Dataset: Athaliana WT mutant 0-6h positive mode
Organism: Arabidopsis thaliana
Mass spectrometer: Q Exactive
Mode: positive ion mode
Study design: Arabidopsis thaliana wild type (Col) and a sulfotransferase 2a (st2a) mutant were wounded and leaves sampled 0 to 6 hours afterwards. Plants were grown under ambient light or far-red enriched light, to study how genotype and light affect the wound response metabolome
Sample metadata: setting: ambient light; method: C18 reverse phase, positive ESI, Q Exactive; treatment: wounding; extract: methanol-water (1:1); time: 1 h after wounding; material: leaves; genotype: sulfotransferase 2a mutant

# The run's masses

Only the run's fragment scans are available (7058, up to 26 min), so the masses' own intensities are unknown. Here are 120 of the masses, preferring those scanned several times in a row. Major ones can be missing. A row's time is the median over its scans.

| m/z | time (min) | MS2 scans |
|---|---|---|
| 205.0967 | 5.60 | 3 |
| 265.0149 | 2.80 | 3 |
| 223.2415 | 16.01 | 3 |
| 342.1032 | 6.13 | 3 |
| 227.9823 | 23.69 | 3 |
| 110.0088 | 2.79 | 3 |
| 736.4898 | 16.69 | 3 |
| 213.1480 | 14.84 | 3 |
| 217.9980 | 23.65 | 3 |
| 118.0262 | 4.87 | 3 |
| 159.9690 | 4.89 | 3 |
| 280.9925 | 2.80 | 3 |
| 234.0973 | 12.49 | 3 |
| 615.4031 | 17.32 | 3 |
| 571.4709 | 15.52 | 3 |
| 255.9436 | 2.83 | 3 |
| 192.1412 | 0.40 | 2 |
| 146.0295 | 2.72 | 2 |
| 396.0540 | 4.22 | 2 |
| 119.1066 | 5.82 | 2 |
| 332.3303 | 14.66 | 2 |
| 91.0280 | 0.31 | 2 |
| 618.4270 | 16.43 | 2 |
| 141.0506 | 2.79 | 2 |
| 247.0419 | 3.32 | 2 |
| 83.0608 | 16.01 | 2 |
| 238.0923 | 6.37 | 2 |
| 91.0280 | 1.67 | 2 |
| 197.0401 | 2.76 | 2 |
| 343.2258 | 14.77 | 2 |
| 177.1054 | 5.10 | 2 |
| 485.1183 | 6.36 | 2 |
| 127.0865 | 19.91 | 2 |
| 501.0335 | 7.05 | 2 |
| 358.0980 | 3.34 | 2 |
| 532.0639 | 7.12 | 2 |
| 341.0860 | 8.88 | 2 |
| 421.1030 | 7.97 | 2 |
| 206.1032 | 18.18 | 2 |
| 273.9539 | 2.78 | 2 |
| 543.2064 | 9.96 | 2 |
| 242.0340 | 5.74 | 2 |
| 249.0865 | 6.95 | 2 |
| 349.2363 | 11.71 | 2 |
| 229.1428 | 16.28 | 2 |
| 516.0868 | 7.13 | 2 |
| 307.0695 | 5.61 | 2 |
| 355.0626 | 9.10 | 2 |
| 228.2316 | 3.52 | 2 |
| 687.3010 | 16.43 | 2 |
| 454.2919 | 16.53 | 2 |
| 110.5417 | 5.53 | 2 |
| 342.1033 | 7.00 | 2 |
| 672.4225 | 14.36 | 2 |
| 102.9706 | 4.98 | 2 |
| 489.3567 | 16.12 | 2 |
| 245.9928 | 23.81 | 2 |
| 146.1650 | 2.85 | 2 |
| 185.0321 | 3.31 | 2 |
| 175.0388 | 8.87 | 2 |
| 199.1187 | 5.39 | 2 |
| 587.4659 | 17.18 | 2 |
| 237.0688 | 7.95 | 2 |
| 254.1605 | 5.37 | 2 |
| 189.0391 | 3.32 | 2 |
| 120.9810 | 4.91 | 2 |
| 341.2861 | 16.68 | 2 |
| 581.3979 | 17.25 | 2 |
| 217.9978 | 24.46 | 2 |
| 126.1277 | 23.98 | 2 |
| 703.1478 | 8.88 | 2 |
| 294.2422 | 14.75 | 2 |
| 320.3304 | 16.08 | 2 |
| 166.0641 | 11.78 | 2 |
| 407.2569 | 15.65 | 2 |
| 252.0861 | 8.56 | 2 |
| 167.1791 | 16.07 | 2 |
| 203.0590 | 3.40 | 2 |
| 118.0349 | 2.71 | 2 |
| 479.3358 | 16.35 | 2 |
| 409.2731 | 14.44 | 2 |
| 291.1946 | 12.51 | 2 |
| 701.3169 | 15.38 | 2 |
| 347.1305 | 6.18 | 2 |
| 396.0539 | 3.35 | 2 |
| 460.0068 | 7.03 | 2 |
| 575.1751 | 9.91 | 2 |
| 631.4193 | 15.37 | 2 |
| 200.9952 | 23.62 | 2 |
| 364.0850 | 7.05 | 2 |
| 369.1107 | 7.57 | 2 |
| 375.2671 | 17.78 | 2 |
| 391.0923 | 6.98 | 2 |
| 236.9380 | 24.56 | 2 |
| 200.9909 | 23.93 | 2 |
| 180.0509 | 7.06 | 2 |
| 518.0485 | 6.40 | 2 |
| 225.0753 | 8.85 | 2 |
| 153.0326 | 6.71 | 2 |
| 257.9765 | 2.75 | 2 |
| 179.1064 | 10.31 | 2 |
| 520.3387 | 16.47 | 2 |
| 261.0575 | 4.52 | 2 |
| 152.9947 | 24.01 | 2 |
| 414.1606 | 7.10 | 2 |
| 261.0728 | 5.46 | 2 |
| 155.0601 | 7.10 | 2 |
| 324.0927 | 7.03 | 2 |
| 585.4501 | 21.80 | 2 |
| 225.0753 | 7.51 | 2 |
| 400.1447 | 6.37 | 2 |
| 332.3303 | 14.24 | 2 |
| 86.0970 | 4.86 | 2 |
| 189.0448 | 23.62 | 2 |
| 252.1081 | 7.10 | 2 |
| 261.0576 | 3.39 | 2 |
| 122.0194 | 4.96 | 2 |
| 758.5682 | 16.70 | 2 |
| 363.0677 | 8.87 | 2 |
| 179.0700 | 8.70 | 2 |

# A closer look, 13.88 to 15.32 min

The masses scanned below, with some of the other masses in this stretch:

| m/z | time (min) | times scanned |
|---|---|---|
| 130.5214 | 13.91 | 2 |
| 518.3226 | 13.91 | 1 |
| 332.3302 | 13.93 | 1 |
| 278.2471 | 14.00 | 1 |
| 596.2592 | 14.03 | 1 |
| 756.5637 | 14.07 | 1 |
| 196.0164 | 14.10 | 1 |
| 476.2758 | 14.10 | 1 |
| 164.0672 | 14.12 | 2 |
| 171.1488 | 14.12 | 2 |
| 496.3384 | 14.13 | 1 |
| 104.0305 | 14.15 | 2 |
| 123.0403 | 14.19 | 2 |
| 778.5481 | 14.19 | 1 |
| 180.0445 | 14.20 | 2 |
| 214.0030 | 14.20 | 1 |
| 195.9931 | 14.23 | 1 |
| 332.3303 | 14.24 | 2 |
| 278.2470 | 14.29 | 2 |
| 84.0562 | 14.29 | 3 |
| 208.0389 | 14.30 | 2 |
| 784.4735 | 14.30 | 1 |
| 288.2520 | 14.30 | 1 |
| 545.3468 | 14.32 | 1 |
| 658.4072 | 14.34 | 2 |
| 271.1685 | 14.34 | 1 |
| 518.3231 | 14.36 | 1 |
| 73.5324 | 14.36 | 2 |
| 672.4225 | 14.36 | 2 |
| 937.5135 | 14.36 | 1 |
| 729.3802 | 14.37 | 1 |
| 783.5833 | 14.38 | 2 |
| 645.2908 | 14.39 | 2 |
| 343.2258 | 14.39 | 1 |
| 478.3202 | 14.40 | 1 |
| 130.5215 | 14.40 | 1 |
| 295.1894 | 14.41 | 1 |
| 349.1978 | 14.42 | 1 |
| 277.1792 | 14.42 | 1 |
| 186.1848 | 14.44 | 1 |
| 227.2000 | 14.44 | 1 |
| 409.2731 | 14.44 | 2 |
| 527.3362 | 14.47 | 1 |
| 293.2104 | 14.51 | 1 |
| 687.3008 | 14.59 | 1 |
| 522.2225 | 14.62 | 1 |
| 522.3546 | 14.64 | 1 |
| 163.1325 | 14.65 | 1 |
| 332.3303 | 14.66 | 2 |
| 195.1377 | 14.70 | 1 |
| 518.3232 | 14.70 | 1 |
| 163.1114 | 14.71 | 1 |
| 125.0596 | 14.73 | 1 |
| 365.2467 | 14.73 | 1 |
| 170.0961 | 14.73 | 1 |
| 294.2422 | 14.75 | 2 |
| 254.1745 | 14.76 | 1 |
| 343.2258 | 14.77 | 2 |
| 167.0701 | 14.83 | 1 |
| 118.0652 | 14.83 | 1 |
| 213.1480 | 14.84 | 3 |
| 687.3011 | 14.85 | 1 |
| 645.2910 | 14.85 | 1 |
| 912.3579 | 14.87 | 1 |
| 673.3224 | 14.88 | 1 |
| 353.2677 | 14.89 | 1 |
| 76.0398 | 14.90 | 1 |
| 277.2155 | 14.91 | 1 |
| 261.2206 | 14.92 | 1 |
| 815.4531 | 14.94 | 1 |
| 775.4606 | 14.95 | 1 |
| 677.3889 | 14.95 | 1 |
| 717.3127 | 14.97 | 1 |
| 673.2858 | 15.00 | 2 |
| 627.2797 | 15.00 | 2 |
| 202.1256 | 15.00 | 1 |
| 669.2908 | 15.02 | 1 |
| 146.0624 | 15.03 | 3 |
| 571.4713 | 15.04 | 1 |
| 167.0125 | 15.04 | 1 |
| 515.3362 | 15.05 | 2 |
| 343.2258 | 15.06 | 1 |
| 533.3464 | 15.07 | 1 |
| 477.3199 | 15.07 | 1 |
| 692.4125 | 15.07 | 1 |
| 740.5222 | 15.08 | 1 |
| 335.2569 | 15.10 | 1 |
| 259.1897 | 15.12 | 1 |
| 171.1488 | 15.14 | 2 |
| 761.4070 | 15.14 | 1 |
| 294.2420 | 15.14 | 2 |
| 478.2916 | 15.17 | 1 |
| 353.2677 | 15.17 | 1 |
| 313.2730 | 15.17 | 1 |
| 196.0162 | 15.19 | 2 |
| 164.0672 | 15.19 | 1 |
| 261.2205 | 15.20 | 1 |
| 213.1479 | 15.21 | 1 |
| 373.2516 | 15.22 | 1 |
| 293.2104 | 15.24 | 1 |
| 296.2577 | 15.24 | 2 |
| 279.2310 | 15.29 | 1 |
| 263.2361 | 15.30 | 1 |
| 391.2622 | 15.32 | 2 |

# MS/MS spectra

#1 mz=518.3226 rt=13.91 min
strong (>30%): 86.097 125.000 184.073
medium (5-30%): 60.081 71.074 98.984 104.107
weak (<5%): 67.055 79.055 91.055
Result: Composition C24H50NNaO7P+; not identified further. (p = 0.97). Likely class: Glycerophospholipids. Another ion of the same compound would help confirm this.
Peaks: 60.081 C3H10N+; 86.097 C5H12N+; 104.107 C5H14NO+

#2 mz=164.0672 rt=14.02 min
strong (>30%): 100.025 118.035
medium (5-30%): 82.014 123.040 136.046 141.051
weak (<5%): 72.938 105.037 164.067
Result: Likely magnesium adduct ion: MgC6H10N3O+. (p = 0.56)

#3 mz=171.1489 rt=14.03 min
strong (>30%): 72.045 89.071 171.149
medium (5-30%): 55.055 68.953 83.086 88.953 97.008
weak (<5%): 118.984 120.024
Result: Tentatively 3-Cyclohexyl-1,1-dimethylurea, CN(C)C(=O)NC1CCCCC1 (C9H18N2O, [M+H]+). (p = 0.50).
Peaks: 55.055 C4H7+; 72.045 C3H6NO+ loss of C6H13N; 83.086 C6H11+ loss of C3H8N2O; 89.071 C3H9N2O+ loss of C6H10; 171.149 C9H19N2O+ (precursor)
Structure candidates for C9H18N2O [M+H]+, most likely first: 3-Cyclohexyl-1,1-dimethylurea, CN(C)C(=O)NC1CCCCC1 50%; other 50%

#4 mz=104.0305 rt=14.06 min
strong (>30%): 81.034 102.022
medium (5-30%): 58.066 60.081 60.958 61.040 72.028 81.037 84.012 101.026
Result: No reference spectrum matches. No formula scored well.

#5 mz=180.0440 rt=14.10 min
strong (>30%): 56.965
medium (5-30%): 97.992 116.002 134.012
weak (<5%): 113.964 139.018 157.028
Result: Likely calcium adduct ion: CaC6H10N3O+. (p = 0.90)

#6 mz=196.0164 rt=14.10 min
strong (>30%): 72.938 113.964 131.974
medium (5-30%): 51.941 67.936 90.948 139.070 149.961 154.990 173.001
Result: Reads as inorganic or metal-containing ion. (p = 0.80)

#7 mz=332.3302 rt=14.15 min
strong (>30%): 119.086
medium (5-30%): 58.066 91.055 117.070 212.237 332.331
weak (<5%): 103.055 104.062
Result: Ion formula probably C23H42N+. (p = 0.79).
Peaks: 58.066 C3H8N+; 91.055 C7H7+; 117.070 C9H9+; 119.086 C9H11+; 212.237 C14H30N+; 332.331 C23H42N+ (precursor)

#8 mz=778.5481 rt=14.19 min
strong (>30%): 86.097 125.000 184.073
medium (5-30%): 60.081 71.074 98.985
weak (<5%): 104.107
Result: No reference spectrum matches. No formula scored well. Low-mass fragments fit 86.097 C5H12N+, 60.081 C3H10N+.

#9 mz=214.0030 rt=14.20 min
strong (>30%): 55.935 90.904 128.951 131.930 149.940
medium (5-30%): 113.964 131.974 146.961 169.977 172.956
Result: Reads as inorganic or metal-containing ion. (p = 0.80)

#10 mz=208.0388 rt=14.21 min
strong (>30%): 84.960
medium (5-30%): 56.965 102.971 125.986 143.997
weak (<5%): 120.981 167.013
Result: Reads as inorganic or metal-containing ion. (p = 0.80)

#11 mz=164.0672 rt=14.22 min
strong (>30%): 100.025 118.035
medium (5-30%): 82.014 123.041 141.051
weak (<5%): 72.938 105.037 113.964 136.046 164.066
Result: Likely magnesium adduct ion: MgC6H10N3O+. (p = 0.56)

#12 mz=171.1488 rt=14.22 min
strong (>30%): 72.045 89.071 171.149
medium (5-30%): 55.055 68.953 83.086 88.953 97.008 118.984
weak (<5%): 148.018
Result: Tentatively 3-Cyclohexyl-1,1-dimethylurea, CN(C)C(=O)NC1CCCCC1 (C9H18N2O, [M+H]+). (p = 0.50).
Peaks: 55.055 C4H7+; 72.045 C3H6NO+ loss of C6H13N; 83.086 C6H11+ loss of C3H8N2O; 89.071 C3H9N2O+ loss of C6H10; 171.149 C9H19N2O+ (precursor)
Structure candidates for C9H18N2O [M+H]+, most likely first: 3-Cyclohexyl-1,1-dimethylurea, CN(C)C(=O)NC1CCCCC1 50%; other 50%

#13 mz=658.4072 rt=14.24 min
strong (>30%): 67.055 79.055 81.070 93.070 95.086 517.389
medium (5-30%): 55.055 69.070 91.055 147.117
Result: Ion formula probably C34H61NO9P+. (p = 0.55).
Peaks: 55.055 C4H7+; 67.055 C5H7+; 69.070 C5H9+; 79.055 C6H7+; 81.070 C6H9+; 91.055 C7H7+; 93.070 C7H9+; 95.086 C7H11+; 147.117 C11H15+; 517.389 C32H53O5+

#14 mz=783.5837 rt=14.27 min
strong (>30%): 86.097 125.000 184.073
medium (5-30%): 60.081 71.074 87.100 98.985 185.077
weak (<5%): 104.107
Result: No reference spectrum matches. No formula scored well. Low-mass fragments fit 86.097 C5H12N+, 60.081 C3H10N+.

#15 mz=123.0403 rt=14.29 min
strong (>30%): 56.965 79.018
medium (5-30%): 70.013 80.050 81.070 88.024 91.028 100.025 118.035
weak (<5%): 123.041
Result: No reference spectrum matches. No formula scored well.

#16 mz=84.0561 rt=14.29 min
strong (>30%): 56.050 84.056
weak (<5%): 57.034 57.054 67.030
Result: Ion C3H6N3+, likely [M+H]+ of C3H5N3; structure open.

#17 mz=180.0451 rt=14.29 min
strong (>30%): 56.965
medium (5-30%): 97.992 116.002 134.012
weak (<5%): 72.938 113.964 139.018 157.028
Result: Likely calcium adduct ion: CaC6H10N3O+. (p = 0.94)

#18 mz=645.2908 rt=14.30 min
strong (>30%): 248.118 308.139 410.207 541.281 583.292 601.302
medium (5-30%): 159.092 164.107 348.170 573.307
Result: Ion formula probably C35H41N4O8+. Another ion of the same compound would help confirm this. (p = 0.67).
Peaks: 159.092 C10H11N2+; 164.107 C10H14NO+; 248.118 C16H14N3+; 308.139 C15H20N2O5+•; 348.170 C18H24N2O5+•; 410.207 C23H28N3O4+; 573.307 C33H41N4O5+ loss of C2O3; 583.292 C34H39N4O5+ loss of CH2O3; 601.302 C34H41N4O6+ loss of CO2

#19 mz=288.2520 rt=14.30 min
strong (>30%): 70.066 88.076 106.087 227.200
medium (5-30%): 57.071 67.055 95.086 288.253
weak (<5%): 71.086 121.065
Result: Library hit: Lauryl diethanolamide; C16H33NO3; [M+H]+; CCCCCCCCCCCC(=O)N(CCO)CCO. The spectrum does not place double bonds or branches. (Lipids and lipid-like molecules > Fatty Acyls).
Peaks: 57.071 C4H9+; 67.055 C5H7+; 70.066 C4H8N+; 71.086 C5H11+; 88.076 C4H10NO+; 95.086 C7H11+; 106.087 C4H12NO2+; 227.200 C14H27O2+ loss of C2H7NO; 288.253 C16H34NO3+ (precursor)

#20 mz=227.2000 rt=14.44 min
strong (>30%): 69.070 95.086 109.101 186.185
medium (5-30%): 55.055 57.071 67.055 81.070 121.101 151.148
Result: Ion C14H27O2+, likely [M+H]+ of C14H26O2; structure open. (p = 0.92).
Peaks: 55.055 C4H7+; 57.071 C4H9+; 67.055 C5H7+; 69.070 C5H9+; 81.070 C6H9+; 95.086 C7H11+; 109.101 C8H13+; 121.101 C9H13+; 151.148 C11H19+ loss of C3H8O2

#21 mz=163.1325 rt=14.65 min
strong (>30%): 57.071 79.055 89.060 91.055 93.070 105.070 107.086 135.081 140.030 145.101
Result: Ion C8H19O3+, likely [M+H]+ of C8H18O3; structure open.

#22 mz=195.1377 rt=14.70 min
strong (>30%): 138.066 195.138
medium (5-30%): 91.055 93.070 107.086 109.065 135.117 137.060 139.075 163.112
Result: Ion C12H19O2+, likely [M+H]+ of C12H18O2; structure open. (p = 0.72).
Peaks: 91.055 C7H7+; 93.070 C7H9+; 107.086 C8H11+ loss of C4H8O2; 109.065 C7H9O+ loss of C5H10O; 135.117 C10H15+ loss of C2H4O2; 137.060 C8H9O2+ loss of C4H10; 139.075 C8H11O2+ loss of C4H8; 163.112 C11H15O+ loss of CH4O; 195.138 C12H19O2+ (precursor)

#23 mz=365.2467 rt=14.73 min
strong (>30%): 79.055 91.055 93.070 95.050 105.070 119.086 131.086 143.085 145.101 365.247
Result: Composition C25H33O2+; not identified further. (p = 1.00).
Peaks: 79.055 C6H7+; 91.055 C7H7+; 93.070 C7H9+; 95.050 C6H7O+; 105.070 C8H9+; 119.086 C9H11+; 131.086 C10H11+; 143.085 C11H11+; 145.101 C11H13+; 365.247 C25H33O2+ (precursor)

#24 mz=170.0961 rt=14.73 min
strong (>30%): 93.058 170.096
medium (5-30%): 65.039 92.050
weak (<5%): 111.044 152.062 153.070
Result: C12H11N, seen as [M+H]+. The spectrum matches Diphenylamine, c1ccc(Nc2ccccc2)cc1 (MSI level 2). Compound class: Benzenoids / Benzene and substituted derivatives.
Peaks: 65.039 C5H5+; 92.050 C6H6N+ from *Nc1ccccc1; 93.058 C6H7N+•; 153.070 C12H9+ loss of NH3; 170.096 C12H12N+ (precursor)

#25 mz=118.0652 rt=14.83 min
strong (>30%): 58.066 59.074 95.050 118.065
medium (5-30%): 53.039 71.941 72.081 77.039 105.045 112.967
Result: Composition C8H8N+; not identified further.

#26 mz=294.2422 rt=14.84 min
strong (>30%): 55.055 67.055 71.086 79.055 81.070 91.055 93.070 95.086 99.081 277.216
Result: Composition C18H32NO2+; not identified further. (p = 0.90).
Peaks: 55.055 C4H7+; 67.055 C5H7+; 71.086 C5H11+; 79.055 C6H7+; 81.070 C6H9+; 91.055 C7H7+; 93.070 C7H9+; 95.086 C7H11+; 99.081 C6H11O+; 277.216 C18H29O2+ loss of NH3

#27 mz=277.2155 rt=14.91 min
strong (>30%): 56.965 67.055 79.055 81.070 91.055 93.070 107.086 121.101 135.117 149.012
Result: Composition C18H29O2+; not identified further. (p = 1.00). Likely class: Fatty Acyls.
Peaks: 67.055 C5H7+; 79.055 C6H7+; 81.070 C6H9+; 91.055 C7H7+; 93.070 C7H9+; 107.086 C8H11+; 121.101 C9H13+; 135.117 C10H15+

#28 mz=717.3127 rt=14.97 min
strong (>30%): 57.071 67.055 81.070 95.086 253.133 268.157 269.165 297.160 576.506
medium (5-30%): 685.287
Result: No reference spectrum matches. No formula scored well. Low-mass fragments fit 95.086 C7H11+, 81.070 C6H9+, 67.055 C5H7+, 57.071 C4H9+.

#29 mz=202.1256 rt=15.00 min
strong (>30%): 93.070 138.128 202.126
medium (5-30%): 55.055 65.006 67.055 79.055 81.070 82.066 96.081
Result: Tentatively 9-methanesulfinylnonanenitrile, C[S+]([O-])CCCCCCCCC#N (C10H19NOS, [M+H]+). (p = 0.64). Likely class: Sulfoxides.
Peaks: 55.055 C4H7+; 65.006 CH5OS+; 67.055 C5H7+; 79.055 C6H7+; 81.070 C6H9+; 82.066 C5H8N+; 93.070 C7H9+; 96.081 C6H10N+; 138.128 C9H16N+ loss of CH4OS; 202.126 C10H20NOS+ (precursor)
Structure candidates for C10H19NOS [M+H]+, most likely first: 9-methanesulfinylnonanenitrile, C[S+]([O-])CCCCCCCCC#N 64%; other 36%

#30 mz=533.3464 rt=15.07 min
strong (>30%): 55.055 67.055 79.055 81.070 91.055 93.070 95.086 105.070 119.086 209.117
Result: Ion formula probably C31H49O7+. (p = 0.81).
Peaks: 55.055 C4H7+; 67.055 C5H7+; 79.055 C6H7+; 81.070 C6H9+; 91.055 C7H7+; 93.070 C7H9+; 95.086 C7H11+; 105.070 C8H9+; 119.086 C9H11+; 209.117 C12H17O3+

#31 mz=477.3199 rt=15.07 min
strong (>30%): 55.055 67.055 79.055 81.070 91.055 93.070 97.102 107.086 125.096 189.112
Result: Composition C28H45O6+; not identified further. (p = 0.99).
Peaks: 55.055 C4H7+; 67.055 C5H7+; 79.055 C6H7+; 81.070 C6H9+; 91.055 C7H7+; 93.070 C7H9+; 97.102 C7H13+; 107.086 C8H11+; 125.096 C8H13O+; 189.112 C9H17O4+

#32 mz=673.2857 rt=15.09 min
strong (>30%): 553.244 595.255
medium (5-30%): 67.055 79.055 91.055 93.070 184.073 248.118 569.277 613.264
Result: Ion formula probably C35H45O13+. (p = 0.59).
Peaks: 67.055 C5H7+; 79.055 C6H7+; 91.055 C7H7+; 93.070 C7H9+; 553.244 C31H37O9+; 569.277 C32H41O9+; 595.255 C33H39O10+ loss of C2H6O3; 613.264 C33H41O11+ loss of C2H4O2
Structure candidates for C35H44O13 [M+H]+, most likely first: CC(=O)OC1CC2(O)C(OC(=O)c3ccccc3)C3C4(OC(C)=O)COC4CC(OC(C)=O)C3(C)C(O)C(OC(C)=O)C(=C1C)C2(C)C 15%; other 85%

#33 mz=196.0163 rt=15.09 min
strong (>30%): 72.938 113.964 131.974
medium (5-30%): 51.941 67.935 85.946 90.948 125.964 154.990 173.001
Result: Reads as inorganic or metal-containing ion. (p = 0.80)

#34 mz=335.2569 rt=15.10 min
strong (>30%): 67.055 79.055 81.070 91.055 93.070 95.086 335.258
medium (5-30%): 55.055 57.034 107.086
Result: A weak lead: MG 18:3, C21H36O4, [M+H-H2O]+. (p = 0.59).
Peaks: 55.055 C4H7+; 57.034 C3H5O+; 67.055 C5H7+; 79.055 C6H7+; 81.070 C6H9+; 91.055 C7H7+; 93.070 C7H9+; 95.086 C7H11+; 107.086 C8H11+; 335.258 C21H35O3+ (precursor)

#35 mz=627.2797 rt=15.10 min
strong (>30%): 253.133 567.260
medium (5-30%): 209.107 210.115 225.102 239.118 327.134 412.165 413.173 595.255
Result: Ion C35H39N4O7+, likely [M+H]+ of C35H38N4O7; structure open. (p = 0.89). Likely class: Tetrapyrroles and derivatives.
Peaks: 209.107 C14H13N2+; 210.115 C14H14N2+•; 225.102 C14H13N2O+; 239.118 C15H15N2O+; 253.133 C16H17N2O+; 327.134 C18H19N2O4+; 412.165 C25H22N3O3+; 413.173 C22H25N2O6+; 567.260 C33H35N4O5+ loss of C2H4O2; 595.255 C34H35N4O6+ loss of CH4O

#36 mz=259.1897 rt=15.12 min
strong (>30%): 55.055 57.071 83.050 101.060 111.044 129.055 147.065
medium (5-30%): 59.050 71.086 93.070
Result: Likely Mono(2-ethylhexyl) adipate, CCCCC(CC)COC(=O)CCCCC(=O)O or a close isomer (C14H26O4, [M+H]+). (p = 0.81). Likely class: Fatty Acyls.
Peaks: 55.055 C4H7+; 57.071 C4H9+; 59.050 C3H7O+; 71.086 C5H11+; 83.050 C5H7O+; 93.070 C7H9+; 101.060 C5H9O2+; 111.044 C6H7O2+; 129.055 C6H9O3+; 147.065 C6H11O4+
Structure candidates for C14H26O4 [M+H]+, most likely first: Mono(2-ethylhexyl) adipate, CCCCC(CC)COC(=O)CCCCC(=O)O 40%; Diisobutyl adipate, CC(C)COC(=O)CCCCC(=O)OCC(C)C 4%; other 56%

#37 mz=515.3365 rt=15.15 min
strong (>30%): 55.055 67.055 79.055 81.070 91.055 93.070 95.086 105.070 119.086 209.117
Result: Ion formula probably C31H47O6+. (p = 0.77).
Peaks: 55.055 C4H7+; 67.055 C5H7+; 79.055 C6H7+; 81.070 C6H9+; 91.055 C7H7+; 93.070 C7H9+; 95.086 C7H11+; 105.070 C8H9+; 119.086 C9H11+; 209.117 C12H17O3+

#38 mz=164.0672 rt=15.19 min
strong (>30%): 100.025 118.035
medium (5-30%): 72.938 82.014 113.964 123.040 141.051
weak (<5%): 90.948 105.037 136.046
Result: Likely magnesium adduct ion: MgC6H10N3O+. (p = 0.56)

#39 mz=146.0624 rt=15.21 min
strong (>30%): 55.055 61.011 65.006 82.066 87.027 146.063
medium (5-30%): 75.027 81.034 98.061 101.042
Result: Tentatively 5-methylsulfinylpentyl nitrile, C[S+]([O-])CCCCC#N (C6H11NOS, [M+H]+). (p = 0.66). Likely class: Sulfoxides.
Peaks: 55.055 C4H7+ loss of C2H5NOS; 61.011 C2H5S+ loss of C4H7NO; 65.006 CH5OS+ loss of C5H7N; 75.027 C3H7S+ loss of C3H5NO; 81.034 C5H5O+; 82.066 C5H8N+ loss of CH4OS; 87.027 C4H7S+ loss of C2H5NO; 98.061 C5H8NO+ loss of CH4S; 101.042 C5H9S+ loss of CH3NO; 146.063 C6H12NOS+ (precursor)
Structure candidates for C6H11NOS [M+H]+, most likely first: 5-methylsulfinylpentyl nitrile, C[S+]([O-])CCCCC#N 66%; other 34%

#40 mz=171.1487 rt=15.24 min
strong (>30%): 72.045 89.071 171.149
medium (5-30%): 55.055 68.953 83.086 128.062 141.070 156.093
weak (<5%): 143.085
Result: Ion C9H19N2O+, likely [M+H]+ of C9H18N2O; structure open. (p = 0.85).
Peaks: 55.055 C4H7+; 72.045 C3H6NO+ loss of C6H13N; 83.086 C6H11+ loss of C3H8N2O; 89.071 C3H9N2O+ loss of C6H10; 171.149 C9H19N2O+ (precursor)
Structure candidates for C9H18N2O [M+H]+, most likely first: 3-Cyclohexyl-1,1-dimethylurea, CN(C)C(=O)NC1CCCCC1 27%; other 73%

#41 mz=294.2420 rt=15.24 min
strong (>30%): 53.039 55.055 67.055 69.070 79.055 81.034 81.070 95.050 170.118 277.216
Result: Composition C18H32NO2+; not identified further. (p = 1.00).
Peaks: 53.039 C4H5+; 55.055 C4H7+; 67.055 C5H7+; 69.070 C5H9+; 79.055 C6H7+; 81.034 C5H5O+; 81.070 C6H9+; 95.050 C6H7O+; 170.118 C9H16NO2+; 277.216 C18H29O2+ loss of NH3

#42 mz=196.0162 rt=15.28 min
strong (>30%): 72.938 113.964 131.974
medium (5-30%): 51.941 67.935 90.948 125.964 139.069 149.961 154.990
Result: Reads as inorganic or metal-containing ion. (p = 0.80)

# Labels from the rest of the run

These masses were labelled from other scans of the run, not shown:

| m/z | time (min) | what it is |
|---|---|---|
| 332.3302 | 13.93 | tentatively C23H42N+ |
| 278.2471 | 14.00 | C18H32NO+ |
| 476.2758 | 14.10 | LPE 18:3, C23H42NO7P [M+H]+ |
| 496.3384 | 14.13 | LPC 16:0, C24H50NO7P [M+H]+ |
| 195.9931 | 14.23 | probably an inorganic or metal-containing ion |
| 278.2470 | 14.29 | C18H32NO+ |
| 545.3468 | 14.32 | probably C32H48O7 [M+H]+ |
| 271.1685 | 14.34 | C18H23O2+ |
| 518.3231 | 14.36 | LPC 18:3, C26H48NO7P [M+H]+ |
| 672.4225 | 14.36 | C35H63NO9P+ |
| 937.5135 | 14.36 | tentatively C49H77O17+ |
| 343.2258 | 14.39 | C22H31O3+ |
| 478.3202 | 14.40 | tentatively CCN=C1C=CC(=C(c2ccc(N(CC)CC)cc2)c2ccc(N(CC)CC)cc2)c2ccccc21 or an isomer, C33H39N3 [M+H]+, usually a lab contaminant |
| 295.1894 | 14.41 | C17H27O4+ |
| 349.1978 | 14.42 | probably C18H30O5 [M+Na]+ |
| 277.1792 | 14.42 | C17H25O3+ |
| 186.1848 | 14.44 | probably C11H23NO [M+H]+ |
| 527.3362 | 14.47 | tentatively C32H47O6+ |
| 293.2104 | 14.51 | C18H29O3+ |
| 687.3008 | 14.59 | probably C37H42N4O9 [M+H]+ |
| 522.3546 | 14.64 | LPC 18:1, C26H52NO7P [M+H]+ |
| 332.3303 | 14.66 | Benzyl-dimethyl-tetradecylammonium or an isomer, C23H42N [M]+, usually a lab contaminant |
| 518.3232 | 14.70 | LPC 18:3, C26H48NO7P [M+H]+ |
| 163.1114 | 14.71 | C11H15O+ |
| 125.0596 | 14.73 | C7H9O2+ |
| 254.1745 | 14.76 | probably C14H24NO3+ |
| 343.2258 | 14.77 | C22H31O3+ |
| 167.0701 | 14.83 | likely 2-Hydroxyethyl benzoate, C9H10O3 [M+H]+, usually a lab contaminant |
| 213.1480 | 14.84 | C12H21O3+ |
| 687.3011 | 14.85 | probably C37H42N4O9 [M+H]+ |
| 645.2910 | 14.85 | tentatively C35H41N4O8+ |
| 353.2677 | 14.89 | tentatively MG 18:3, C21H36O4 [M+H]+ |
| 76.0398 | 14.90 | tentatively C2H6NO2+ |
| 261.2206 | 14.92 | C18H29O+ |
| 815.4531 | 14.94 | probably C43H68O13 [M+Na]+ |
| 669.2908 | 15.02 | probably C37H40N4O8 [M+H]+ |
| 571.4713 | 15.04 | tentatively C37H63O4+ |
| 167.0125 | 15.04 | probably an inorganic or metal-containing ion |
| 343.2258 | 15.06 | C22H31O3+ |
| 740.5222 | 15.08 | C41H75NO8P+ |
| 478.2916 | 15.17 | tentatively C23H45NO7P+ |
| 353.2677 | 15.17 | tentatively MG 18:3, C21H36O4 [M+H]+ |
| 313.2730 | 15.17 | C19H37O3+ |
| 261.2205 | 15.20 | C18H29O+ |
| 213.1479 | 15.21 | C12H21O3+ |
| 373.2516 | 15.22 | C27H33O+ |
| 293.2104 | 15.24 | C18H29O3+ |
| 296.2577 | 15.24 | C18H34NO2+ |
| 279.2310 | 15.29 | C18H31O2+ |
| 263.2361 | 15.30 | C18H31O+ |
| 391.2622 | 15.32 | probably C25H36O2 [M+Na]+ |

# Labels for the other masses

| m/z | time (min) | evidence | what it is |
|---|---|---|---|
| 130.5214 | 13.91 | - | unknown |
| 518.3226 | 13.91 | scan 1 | probably C24H50NNaO7P+ |
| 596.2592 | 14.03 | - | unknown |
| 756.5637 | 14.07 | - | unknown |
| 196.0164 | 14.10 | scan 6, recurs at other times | probably an inorganic or metal-containing ion (perhaps background, or a peak's tail) |
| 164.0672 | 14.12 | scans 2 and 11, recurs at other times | probably a magnesium adduct ion (perhaps background, or a peak's tail) |
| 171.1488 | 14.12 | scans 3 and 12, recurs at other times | tentatively 3-Cyclohexyl-1,1-dimethylurea, C9H18N2O [M+H]+ (perhaps background, or a peak's tail) |
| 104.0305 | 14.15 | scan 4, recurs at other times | unknown (perhaps background, or a peak's tail) |
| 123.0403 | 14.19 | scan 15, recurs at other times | unknown (perhaps background, or a peak's tail) |
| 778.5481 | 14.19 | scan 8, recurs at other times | unknown (perhaps background, or a peak's tail) |
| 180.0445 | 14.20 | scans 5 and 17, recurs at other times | probably a calcium adduct ion (perhaps background, or a peak's tail) |
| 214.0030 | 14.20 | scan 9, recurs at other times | probably an inorganic or metal-containing ion (perhaps background, or a peak's tail) |
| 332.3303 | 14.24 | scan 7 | tentatively C23H42N+ |
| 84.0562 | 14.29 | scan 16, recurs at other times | probably C3H5N3 [M+H]+ (perhaps background, or a peak's tail) |
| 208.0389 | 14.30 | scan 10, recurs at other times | probably an inorganic or metal-containing ion (perhaps background, or a peak's tail) |
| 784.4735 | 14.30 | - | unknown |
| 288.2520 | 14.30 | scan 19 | putatively Lauryl diethanolamide or an isomer, C16H33NO3 [M+H]+, usually a lab contaminant |
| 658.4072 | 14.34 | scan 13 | tentatively C34H61NO9P+ |
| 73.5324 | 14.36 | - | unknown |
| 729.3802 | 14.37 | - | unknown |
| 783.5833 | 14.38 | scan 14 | unknown |
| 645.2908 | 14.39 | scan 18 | tentatively C35H41N4O8+ |
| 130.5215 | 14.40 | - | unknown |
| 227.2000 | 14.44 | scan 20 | probably C14H26O2 [M+H]+ |
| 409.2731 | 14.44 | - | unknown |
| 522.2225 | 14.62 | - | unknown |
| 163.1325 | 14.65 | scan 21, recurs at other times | probably C8H18O3 [M+H]+ (perhaps background, or a peak's tail) |
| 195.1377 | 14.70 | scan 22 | probably C12H18O2 [M+H]+ |
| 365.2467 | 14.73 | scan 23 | C25H33O2+ |
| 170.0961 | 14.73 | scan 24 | putatively Diphenylamine, C12H11N [M+H]+ |
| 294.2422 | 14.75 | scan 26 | C18H32NO2+ |
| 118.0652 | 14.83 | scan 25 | probably C8H8N+ |
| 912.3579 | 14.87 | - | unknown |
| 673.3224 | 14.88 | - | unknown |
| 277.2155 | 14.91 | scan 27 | C18H29O2+ |
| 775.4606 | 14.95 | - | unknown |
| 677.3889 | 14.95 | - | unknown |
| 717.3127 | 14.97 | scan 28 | unknown |
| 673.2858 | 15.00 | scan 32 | tentatively C35H45O13+ |
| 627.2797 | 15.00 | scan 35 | probably C35H38N4O7 [M+H]+ |
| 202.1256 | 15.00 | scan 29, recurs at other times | tentatively 9-methanesulfinylnonanenitrile, C10H19NOS [M+H]+ (perhaps background, or a peak's tail) |
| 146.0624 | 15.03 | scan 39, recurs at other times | tentatively 5-methylsulfinylpentyl nitrile, C6H11NOS [M+H]+ (perhaps background, or a peak's tail) |
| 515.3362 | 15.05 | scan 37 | tentatively C31H47O6+ |
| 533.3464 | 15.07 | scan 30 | tentatively C31H49O7+ |
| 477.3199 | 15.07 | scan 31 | C28H45O6+ |
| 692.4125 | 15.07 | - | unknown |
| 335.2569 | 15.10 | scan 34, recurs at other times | tentatively MG 18:3, C21H36O4 [M+H-H2O]+ (perhaps background, or a peak's tail) |
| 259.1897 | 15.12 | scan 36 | likely Mono(2-ethylhexyl) adipate or an isomer, C14H26O4 [M+H]+, usually a lab contaminant |
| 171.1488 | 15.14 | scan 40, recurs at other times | probably C9H18N2O [M+H]+ (perhaps background, or a peak's tail) |
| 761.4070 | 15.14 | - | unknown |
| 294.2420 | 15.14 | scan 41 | C18H32NO2+ |
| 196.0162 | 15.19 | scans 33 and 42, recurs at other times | probably an inorganic or metal-containing ion (perhaps background, or a peak's tail) |
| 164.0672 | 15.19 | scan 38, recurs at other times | probably a magnesium adduct ion (perhaps background, or a peak's tail) |